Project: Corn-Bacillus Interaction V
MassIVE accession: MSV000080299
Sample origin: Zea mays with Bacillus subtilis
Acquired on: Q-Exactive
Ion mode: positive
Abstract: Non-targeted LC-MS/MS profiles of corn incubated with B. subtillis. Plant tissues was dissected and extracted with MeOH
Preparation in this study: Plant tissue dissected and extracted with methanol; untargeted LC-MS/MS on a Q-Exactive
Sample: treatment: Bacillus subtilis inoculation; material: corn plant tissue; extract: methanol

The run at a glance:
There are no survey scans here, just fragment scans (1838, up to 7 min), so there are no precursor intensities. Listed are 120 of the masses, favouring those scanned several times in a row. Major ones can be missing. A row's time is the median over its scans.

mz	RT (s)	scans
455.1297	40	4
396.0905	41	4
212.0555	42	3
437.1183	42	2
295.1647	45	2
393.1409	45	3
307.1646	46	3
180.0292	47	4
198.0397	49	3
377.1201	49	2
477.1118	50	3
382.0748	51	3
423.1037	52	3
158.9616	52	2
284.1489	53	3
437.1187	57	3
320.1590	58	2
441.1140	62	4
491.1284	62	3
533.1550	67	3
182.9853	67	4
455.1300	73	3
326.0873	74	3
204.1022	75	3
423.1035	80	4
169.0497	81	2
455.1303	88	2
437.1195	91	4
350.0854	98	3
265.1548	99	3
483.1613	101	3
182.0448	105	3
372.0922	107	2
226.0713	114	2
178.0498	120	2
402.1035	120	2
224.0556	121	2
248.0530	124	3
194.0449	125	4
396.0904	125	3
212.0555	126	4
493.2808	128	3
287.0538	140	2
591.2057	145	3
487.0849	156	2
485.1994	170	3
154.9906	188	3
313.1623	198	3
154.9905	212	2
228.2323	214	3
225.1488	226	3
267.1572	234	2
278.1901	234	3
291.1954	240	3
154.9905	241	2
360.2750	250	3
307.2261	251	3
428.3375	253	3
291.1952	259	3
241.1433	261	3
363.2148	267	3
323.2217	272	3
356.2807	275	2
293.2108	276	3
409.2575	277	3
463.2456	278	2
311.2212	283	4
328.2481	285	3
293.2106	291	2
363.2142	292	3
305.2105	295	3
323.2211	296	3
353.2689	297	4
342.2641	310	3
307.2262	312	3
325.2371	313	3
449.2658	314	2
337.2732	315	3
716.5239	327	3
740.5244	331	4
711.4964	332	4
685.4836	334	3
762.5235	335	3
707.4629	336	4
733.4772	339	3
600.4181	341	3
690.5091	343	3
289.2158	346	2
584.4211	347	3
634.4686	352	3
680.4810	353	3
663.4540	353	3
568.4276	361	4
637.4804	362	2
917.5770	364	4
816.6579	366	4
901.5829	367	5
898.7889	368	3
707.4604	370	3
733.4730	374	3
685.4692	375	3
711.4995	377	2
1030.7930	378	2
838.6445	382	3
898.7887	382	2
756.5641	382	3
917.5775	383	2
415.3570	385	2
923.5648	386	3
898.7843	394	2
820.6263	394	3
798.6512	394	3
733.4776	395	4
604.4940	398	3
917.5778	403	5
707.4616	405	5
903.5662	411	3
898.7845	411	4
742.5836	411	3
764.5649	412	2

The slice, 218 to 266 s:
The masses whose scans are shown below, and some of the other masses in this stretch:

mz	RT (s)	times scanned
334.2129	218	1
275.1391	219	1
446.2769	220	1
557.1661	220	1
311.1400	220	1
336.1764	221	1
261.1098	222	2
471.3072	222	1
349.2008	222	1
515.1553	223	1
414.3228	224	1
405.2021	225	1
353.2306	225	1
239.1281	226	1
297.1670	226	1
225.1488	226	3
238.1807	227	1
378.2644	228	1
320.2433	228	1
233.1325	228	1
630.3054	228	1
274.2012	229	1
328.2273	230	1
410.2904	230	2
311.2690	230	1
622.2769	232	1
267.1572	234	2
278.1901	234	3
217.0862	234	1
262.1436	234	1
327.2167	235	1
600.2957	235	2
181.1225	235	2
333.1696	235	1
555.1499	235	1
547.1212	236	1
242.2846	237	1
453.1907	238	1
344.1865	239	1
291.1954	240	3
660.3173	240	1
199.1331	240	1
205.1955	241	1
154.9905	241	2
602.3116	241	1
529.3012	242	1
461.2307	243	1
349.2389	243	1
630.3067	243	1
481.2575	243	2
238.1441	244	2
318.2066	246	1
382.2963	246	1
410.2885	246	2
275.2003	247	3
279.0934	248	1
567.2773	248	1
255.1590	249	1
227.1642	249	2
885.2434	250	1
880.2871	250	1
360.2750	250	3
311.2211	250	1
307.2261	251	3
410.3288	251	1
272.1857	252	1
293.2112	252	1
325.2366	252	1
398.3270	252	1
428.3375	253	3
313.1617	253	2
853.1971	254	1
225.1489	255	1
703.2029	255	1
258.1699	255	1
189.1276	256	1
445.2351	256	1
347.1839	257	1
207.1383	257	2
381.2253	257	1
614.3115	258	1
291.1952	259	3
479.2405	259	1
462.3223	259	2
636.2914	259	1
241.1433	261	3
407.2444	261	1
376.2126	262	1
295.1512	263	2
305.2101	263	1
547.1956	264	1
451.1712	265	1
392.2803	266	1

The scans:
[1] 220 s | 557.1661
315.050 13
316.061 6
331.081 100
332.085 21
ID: Ion C28H29O12+, likely [M+H-H2O]+ of C28H30O13; structure open. This scan alone may not settle the call.
Annotated peaks: 315.050: C16H11O7+; 331.081: C17H15O7+

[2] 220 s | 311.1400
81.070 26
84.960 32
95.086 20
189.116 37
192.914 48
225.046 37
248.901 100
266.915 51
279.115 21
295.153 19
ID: Mass differences fit CH4O to 279.115. By mass alone: 95.086 C7H11+, 81.070 C6H9+.

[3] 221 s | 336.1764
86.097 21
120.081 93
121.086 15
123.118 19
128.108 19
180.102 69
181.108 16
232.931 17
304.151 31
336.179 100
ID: Mass differences fit CH4O to 304.151. By mass alone: 120.081 C8H10N+, 86.097 C5H12N+. Commonly read as 120.081 (phenylalanine immonium), 86.097 (leucine or isoleucine immonium), though other structures fit. Candidate ion formulas, none certain: C13H26N3O7+, score 0.12.

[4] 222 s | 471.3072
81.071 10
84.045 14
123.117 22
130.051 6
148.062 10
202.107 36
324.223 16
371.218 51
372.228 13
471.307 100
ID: Tentative composition C24H43N2O7+. This scan alone may not settle the call.
Annotated peaks: 81.071: C6H9+; 84.045: C4H6NO+; 123.117: C9H15+; 202.107: C9H16NO4+; 371.218: C18H31N2O6+; 471.307: C24H43N2O7+ precursor

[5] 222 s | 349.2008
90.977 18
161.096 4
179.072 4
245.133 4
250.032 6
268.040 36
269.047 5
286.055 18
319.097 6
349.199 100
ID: Tentative composition C20H29O5+. This scan alone may not settle the call.

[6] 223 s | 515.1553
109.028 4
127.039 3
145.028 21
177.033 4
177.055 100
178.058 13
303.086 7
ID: Ion C26H27O11+, likely [M+H]+ of C26H26O11; structure open. Class: Cinnamic acids and derivatives.
Annotated peaks: 145.028: C9H5O2+; 177.055: C10H9O3+; 303.086: C16H15O6+
Ranked candidates for C26H28O12 [M+H-H2O]+: COc1cc(C=CC(=O)OC2C(O)C(O)C(O)C(OC(=O)C=Cc3ccc(O)c(OC)c3)C2O)ccc1O (9%); COc1cc(C=CC(=O)OC2C(O)C(O)C(OC(=O)C=Cc3ccc(O)c(OC)c3)C(O)C2O)ccc1O (6%); not listed (85%)

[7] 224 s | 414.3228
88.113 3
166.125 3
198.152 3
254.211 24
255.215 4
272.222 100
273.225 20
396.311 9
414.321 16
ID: Tentative composition C23H44NO5+. This scan alone may not settle the call.
Annotated peaks: 254.211: C15H28NO2+; 272.222: C15H30NO3+; 396.311: C23H42NO4+; 414.321: C23H44NO5+ precursor

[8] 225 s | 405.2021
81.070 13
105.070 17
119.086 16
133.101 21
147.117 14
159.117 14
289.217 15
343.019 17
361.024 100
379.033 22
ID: By mass alone: 159.117 C12H15+, 147.117 C11H15+, 133.101 C10H13+, 119.086 C9H11+, 105.070 C8H9+, 81.070 C6H9+.

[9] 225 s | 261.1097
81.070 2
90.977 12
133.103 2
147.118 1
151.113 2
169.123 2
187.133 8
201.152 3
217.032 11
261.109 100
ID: Tentative composition C13H18NaO4+. This scan alone may not settle the call.

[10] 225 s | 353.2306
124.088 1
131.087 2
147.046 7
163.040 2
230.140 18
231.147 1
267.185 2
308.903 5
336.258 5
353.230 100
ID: Tentative composition C20H33O5+. This scan alone may not settle the call.

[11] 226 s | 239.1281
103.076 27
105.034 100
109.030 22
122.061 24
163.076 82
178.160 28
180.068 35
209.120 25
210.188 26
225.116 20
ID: Ion formula C13H19O4+; adduct and structure open.

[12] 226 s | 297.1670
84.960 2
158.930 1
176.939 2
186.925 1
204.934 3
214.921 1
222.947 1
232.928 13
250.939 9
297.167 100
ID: Reads as inorganic or metal-containing ion.

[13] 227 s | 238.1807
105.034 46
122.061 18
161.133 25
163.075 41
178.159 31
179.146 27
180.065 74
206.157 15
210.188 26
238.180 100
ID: Tentative composition C14H24NO2+. This scan alone may not settle the call.

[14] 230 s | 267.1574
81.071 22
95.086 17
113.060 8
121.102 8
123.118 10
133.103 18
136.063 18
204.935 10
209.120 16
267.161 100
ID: Tentative composition C15H23O4+. This spectrum alone may not be enough to confirm it.
Annotated peaks: 81.071: C6H9+; 95.086: C7H11+; 113.060: C6H9O2+; 121.102: C9H13+; 123.118: C9H15+; 267.161: C15H23O4+ precursor

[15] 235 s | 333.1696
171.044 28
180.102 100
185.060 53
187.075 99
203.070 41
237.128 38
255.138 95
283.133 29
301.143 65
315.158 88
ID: Ion C19H25O5+, likely [M+H]+ of C19H24O5; structure open.
Annotated peaks: 171.044: C11H7O2+; 185.060: C12H9O2+; 187.075: C12H11O2+; 203.070: C12H11O3+; 237.128: C17H17O+; 255.138: C17H19O2+; 283.133: C18H19O3+; 301.143: C18H21O4+; 315.158: C19H23O4+

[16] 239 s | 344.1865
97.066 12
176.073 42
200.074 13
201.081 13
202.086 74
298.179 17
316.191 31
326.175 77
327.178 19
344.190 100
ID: Ion formula C20H26NO4+; adduct and structure open.
Annotated peaks: 202.086: C12H12NO2+; 298.179: C19H24NO2+; 316.191: C19H26NO3+; 326.175: C20H24NO3+

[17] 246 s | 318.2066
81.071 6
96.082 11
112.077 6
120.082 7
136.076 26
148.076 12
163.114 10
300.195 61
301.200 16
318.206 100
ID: Ion formula C19H28NO3+; adduct and structure open.
Annotated peaks: 81.071: C6H9+; 96.082: C6H10N+; 112.077: C6H10NO+; 136.076: C8H10NO+; 148.076: C9H10NO+; 300.195: C19H26NO2+; 318.206: C19H28NO3+ precursor

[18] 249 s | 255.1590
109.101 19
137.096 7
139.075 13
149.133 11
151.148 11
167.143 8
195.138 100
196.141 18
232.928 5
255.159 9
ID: Ion C14H23O4+, likely [M+H]+ of C14H22O4; structure open.
Annotated peaks: 109.101: C8H13+; 137.096: C9H13O+; 139.075: C8H11O2+; 149.133: C11H17+; 151.148: C11H19+; 167.143: C11H19O+; 195.138: C12H19O2+; 255.159: C14H23O4+ precursor

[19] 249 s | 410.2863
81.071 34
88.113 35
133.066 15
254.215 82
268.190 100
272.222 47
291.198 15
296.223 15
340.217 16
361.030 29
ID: By mass alone: 88.113 C5H14N+.

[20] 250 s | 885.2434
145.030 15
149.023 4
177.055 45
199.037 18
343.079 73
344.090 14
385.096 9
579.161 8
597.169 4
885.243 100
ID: Tentatively COc1cc(C=CC(=O)OCC2OC(COC(C)=O)(OC3OC(COC(C)=O)C(O)C(OC(C)=O)C3OC(C)=O)C(OC(=O)C=Cc3ccc(O)c(OC)c3)C2O)ccc1O or a related isomer (C40H46O21, [M+Na]+). Class: Carboxylic acids and derivatives.
Annotated peaks: 149.023: C8H5O3+; 177.055: C10H9O3+; 199.037: C10H8NaO3+; 343.079: C16H16NaO7+; 344.090: C18H16O7+•; 579.161: C32H28NaO9+; 597.169: C23H33O18+; 885.243: C40H46NaO21+ precursor

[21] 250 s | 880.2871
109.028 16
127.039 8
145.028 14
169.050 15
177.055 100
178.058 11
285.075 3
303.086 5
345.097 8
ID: Appears at about the same time as scan 20, and the two masses fit one molecule, C40H46O21, as [M+Na]+ there and [M+NH4]+ here. Tentatively COc1cc(C=CC(=O)OCC2OC(COC(C)=O)(OC3OC(COC(C)=O)C(O)C(OC(C)=O)C3OC(C)=O)C(OC(=O)C=Cc3ccc(O)c(OC)c3)C2O)ccc1O or a related isomer (C40H46O21, [M+NH4]+). Class: Carboxylic acids and derivatives.
Annotated peaks: 109.028: C6H5O2+; 127.039: C6H7O3+; 145.028: C9H5O2+; 169.050: C8H9O4+; 177.055: C10H9O3+; 303.086: C16H15O6+; 345.097: C18H17O7+

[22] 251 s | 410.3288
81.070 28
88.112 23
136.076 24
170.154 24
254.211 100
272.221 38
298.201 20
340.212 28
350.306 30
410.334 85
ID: By mass alone: 88.112 C5H14N+, 81.070 C6H9+. Candidate ion formulas, none certain: C24H44NO4+, score 0.17.

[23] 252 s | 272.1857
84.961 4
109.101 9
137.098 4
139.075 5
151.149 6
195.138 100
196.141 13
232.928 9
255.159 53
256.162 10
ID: Appears at about the same time as scan 18, and together they fit one molecule, C14H22O4, as [M+H]+ there and [M+NH4]+ here. So this ion is probably C14H26NO4+.
Annotated peaks: 109.101: C8H13+; 139.075: C8H11O2+; 151.149: C11H19+; 195.138: C12H19O2+; 255.159: C14H23O4+

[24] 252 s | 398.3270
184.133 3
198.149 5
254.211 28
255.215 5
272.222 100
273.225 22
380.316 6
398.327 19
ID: Tentative composition C23H44NO4+.
Annotated peaks: 198.149: C11H20NO2+; 254.211: C15H28NO2+; 272.222: C15H30NO3+; 380.316: C23H42NO3+; 398.327: C23H44NO4+ precursor

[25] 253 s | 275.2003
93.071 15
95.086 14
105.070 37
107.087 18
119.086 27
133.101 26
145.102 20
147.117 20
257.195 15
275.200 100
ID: Ion formula C18H27O2+; adduct and structure open. Class: Fatty Acyls.
Annotated peaks: 93.071: C7H9+; 95.086: C7H11+; 105.070: C8H9+; 107.087: C8H11+; 119.086: C9H11+; 133.101: C10H13+; 145.102: C11H13+; 147.117: C11H15+; 275.200: C18H27O2+ precursor

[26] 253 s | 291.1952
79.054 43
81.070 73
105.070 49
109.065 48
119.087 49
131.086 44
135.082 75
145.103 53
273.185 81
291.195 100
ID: Ion formula C18H27O3+; adduct and structure open.
Annotated peaks: 79.054: C6H7+; 81.070: C6H9+; 105.070: C8H9+; 109.065: C7H9O+; 131.086: C10H11+; 273.185: C18H25O2+; 291.195: C18H27O3+ precursor

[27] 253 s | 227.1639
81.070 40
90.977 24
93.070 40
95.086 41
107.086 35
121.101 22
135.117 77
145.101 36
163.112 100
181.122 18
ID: A weak lead: FA 11:2;O ethyl ester, C13H22O3, [M+H]+.
Annotated peaks: 81.070: C6H9+; 93.070: C7H9+; 95.086: C7H11+; 107.086: C8H11+; 121.101: C9H13+; 135.117: C10H15+; 145.101: C11H13+; 163.112: C11H15O+; 181.122: C11H17O2+

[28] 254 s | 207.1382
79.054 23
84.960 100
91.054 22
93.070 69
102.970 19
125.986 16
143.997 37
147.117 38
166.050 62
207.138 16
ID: Ion formula C13H19O2+; adduct and structure open. Some main peaks are unassigned, so the spectrum may be mixed.

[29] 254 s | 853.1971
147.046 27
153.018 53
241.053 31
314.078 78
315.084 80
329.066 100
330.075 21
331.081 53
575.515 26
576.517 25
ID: Not annotated.

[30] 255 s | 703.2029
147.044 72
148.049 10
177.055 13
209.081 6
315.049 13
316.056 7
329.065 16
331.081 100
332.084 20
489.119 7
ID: Tentative composition C37H35O14+.
Annotated peaks: 147.044: C9H7O2+; 177.055: C10H9O3+; 209.081: C11H13O4+; 315.049: C16H11O7+; 329.065: C17H13O7+; 331.081: C17H15O7+; 489.119: C27H21O9+

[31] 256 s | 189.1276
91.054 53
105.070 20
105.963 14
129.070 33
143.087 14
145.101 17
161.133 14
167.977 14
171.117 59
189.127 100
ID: Ion formula C13H17O+; adduct and structure open.
Annotated peaks: 91.054: C7H7+; 105.070: C8H9+; 129.070: C10H9+; 145.101: C11H13+; 161.133: C12H17+; 171.117: C13H15+; 189.127: C13H17O+ precursor

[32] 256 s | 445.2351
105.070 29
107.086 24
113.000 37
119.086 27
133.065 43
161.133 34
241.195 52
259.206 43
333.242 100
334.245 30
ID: Ion C22H38O7P+, likely [M+H]+ of C22H37O7P; structure open.
Annotated peaks: 105.070: C8H9+; 107.086: C8H11+; 113.000: CH6O4P+; 119.086: C9H11+; 133.065: C9H9O+; 161.133: C12H17+; 241.195: C18H25+; 259.206: C18H27O+; 333.242: C21H33O3+
Ranked candidates for C22H37O7P [M+H]+: CCC=CCC=CCC=CCC=CCCCCC(=O)OCC(O)COP(=O)(O)OC (in silico) (8%); CCC=CCC=CCC=CCC=CCCCCC(=O)OC(CO)COP(=O)(O)OC (in silico) (3%); not listed (89%)

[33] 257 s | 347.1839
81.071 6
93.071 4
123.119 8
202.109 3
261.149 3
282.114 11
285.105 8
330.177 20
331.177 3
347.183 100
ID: Ion formula C18H28NaO5+; adduct and structure open. Another ion of the same compound would help confirm this.

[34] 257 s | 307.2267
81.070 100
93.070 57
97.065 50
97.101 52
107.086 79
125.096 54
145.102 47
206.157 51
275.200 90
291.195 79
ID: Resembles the [M+H-H2O]+ spectrum of FA 18:3;O2 (m/z 293.2111); the precursor differs by +CH2. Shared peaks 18, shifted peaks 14. That gives C19H31O3+. Treat the relationship as a lead only.
Annotated peaks: 81.070: C6H9+; 93.070: C7H9+; 97.065: C6H9O+; 97.101: C7H13+; 107.086: C8H11+; 125.096: C8H13O+; 145.102: C11H13+; 275.200: C18H27O2+

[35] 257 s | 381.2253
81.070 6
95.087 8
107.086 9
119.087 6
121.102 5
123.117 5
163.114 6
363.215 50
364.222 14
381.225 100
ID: Tentative composition C19H34NaO6+.
Annotated peaks: 81.070: C6H9+; 95.087: C7H11+; 107.086: C8H11+; 123.117: C9H15+; 363.215: C19H32NaO5+; 381.225: C19H34NaO6+ precursor

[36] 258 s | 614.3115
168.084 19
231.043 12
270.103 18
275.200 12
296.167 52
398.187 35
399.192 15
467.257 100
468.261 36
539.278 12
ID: Ion C29H48N3O9S+, likely [M+H]+ of C29H47N3O9S; structure open. Class: Carboxylic acids and derivatives. Another ion of the same compound would help confirm this.
Annotated peaks: 168.084: C9H14NS+; 270.103: C18H12N3+; 275.200: C18H27O2+; 296.167: C16H26NO2S+; 467.257: C24H39N2O5S+; 539.278: C27H43N2O7S+

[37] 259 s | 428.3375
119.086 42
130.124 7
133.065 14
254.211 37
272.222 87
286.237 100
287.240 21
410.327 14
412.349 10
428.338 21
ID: Tentative composition C24H46NO5+.
Annotated peaks: 119.086: C9H11+; 133.065: C9H9O+; 254.211: C15H28NO2+; 272.222: C15H30NO3+; 286.237: C16H32NO3+; 410.327: C24H44NO4+; 428.338: C24H46NO5+ precursor

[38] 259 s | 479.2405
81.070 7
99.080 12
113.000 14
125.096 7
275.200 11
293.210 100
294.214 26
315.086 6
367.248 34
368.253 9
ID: By mass alone: 81.070 C6H9+.

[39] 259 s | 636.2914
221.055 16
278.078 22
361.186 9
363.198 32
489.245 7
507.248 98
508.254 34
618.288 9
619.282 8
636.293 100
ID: Comes out with scan 36, and together they fit one molecule, C29H47N3O9S, as [M+H]+ there and [M+Na]+ here. The ion is then C29H47N3NaO9S+.

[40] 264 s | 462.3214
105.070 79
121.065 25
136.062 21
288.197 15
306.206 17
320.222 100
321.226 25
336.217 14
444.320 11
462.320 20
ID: Tentative composition C27H44NO5+.
Annotated peaks: 105.070: C8H9+; 121.065: C8H9O+; 288.197: C18H26NO2+; 306.206: C18H28NO3+; 320.222: C19H30NO3+; 336.217: C19H30NO4+; 462.320: C27H44NO5+ precursor

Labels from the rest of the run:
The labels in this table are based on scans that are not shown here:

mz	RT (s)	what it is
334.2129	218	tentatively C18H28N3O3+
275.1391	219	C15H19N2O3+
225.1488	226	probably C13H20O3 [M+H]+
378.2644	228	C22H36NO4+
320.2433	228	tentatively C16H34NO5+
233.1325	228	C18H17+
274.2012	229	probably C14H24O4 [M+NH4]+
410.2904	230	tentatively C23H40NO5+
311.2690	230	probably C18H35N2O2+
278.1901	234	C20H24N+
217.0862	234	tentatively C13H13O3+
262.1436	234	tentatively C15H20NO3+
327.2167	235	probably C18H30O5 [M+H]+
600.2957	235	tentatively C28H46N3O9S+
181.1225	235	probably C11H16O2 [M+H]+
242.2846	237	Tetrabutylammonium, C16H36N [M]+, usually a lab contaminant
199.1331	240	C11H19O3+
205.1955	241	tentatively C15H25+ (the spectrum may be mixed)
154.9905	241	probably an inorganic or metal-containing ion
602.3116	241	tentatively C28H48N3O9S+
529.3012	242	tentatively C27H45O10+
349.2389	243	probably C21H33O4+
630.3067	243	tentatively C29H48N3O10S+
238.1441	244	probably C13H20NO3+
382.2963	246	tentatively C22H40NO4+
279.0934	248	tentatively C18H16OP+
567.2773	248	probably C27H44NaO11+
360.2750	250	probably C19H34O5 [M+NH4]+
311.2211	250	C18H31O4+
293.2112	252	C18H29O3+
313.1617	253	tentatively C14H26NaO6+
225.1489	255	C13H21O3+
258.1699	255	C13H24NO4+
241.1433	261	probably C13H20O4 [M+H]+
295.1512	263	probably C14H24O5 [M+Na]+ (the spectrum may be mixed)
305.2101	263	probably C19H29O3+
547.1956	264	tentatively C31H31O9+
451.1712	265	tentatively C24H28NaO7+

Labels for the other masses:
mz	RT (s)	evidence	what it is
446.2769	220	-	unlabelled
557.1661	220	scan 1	probably C28H30O13 [M+H-H2O]+
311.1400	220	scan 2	unlabelled
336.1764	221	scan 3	unlabelled
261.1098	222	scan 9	tentatively C13H18NaO4+
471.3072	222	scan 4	tentatively C24H43N2O7+
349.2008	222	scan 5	tentatively C20H29O5+
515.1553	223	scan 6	probably C26H26O11 [M+H]+
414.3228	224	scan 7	tentatively C23H44NO5+
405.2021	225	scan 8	unlabelled
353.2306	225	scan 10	tentatively C20H33O5+
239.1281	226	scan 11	probably C13H19O4+
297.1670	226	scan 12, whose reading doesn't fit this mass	unlabelled
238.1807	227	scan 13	tentatively C14H24NO2+
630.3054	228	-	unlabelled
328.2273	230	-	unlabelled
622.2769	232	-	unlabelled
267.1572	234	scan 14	tentatively C15H23O4+
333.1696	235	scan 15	probably C19H24O5 [M+H]+
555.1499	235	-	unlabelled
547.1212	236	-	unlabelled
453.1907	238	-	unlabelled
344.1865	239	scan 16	C20H26NO4+
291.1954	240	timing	probably [M+H-2H2O]+ of the molecule that gives 327.2167 (C18H30O5)
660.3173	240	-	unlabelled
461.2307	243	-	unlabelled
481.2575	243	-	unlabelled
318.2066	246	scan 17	C19H28NO3+
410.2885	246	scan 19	unlabelled
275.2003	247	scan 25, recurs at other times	C18H27O2+ (perhaps background, or a peak's tail)
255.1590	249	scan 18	probably C14H22O4 [M+H]+
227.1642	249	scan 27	tentatively FA 11:2;O ethyl ester, C13H22O3 [M+H]+
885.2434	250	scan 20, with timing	probably [M+Na]+ of the molecule that gives 880.2871 (C40H46O21)
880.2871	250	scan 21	tentatively COc1cc(C=CC(=O)OCC2OC(COC(C)=O)(OC3OC(COC(C)=O)C(O)C(OC(C)=O)C3OC(C)=O)C(OC(=O)C=Cc3ccc(O)c(OC)c3)C2O)ccc1O or an isomer, C40H46O21 [M+NH4]+
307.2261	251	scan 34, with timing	probably [M+H-2H2O]+ of the molecule that gives 360.2750 (C19H34O5)
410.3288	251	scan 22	unlabelled
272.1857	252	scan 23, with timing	probably [M+NH4]+ of the molecule that gives 255.1590 (C14H22O4)
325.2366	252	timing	probably [M+H-H2O]+ of the molecule that gives 360.2750 (C19H34O5)
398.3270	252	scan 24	tentatively C23H44NO4+
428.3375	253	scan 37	tentatively C24H46NO5+
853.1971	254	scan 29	unlabelled
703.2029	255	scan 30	tentatively C37H35O14+
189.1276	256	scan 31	C13H17O+
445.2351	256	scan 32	probably C22H37O7P [M+H]+
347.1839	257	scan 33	probably C18H28NaO5+
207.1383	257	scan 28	probably C13H19O2+ (the spectrum may be mixed)
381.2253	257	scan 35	tentatively C19H34NaO6+
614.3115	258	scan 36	probably C29H47N3O9S [M+H]+
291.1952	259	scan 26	C18H27O3+
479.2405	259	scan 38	unlabelled
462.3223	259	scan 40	tentatively C27H44NO5+
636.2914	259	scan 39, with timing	probably [M+Na]+ of the molecule that gives 614.3115 (C29H47N3O9S)
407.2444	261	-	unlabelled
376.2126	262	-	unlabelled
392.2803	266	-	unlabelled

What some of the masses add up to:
- At 235 s, 2 masses probably come from one molecule, C18H30O5: 327.2167 [M+H]+ and 291.1954 [M+H-2H2O]+.
- At 249 s, 2 masses probably come from one molecule, C14H22O4: 255.1590 [M+H]+ and 272.1857 [M+NH4]+.
- At 250 s, 2 masses probably come from one molecule, tentatively COc1cc(C=CC(=O)OCC2OC(COC(C)=O)(OC3OC(COC(C)=O)C(O)C(OC(C)=O)C3OC(C)=O)C(OC(=O)C=Cc3ccc(O)c(OC)c3)C2O)ccc1O or an isomer (C40H46O21): 880.2871 [M+NH4]+ and 885.2434 [M+Na]+.
- At 250 s, 3 masses probably come from one molecule, C19H34O5: 360.2750 [M+NH4]+, 325.2366 [M+H-H2O]+ and 307.2261 [M+H-2H2O]+.
- At 258 s, 2 masses probably come from one molecule, C29H47N3O9S: 614.3115 [M+H]+ and 636.2914 [M+Na]+.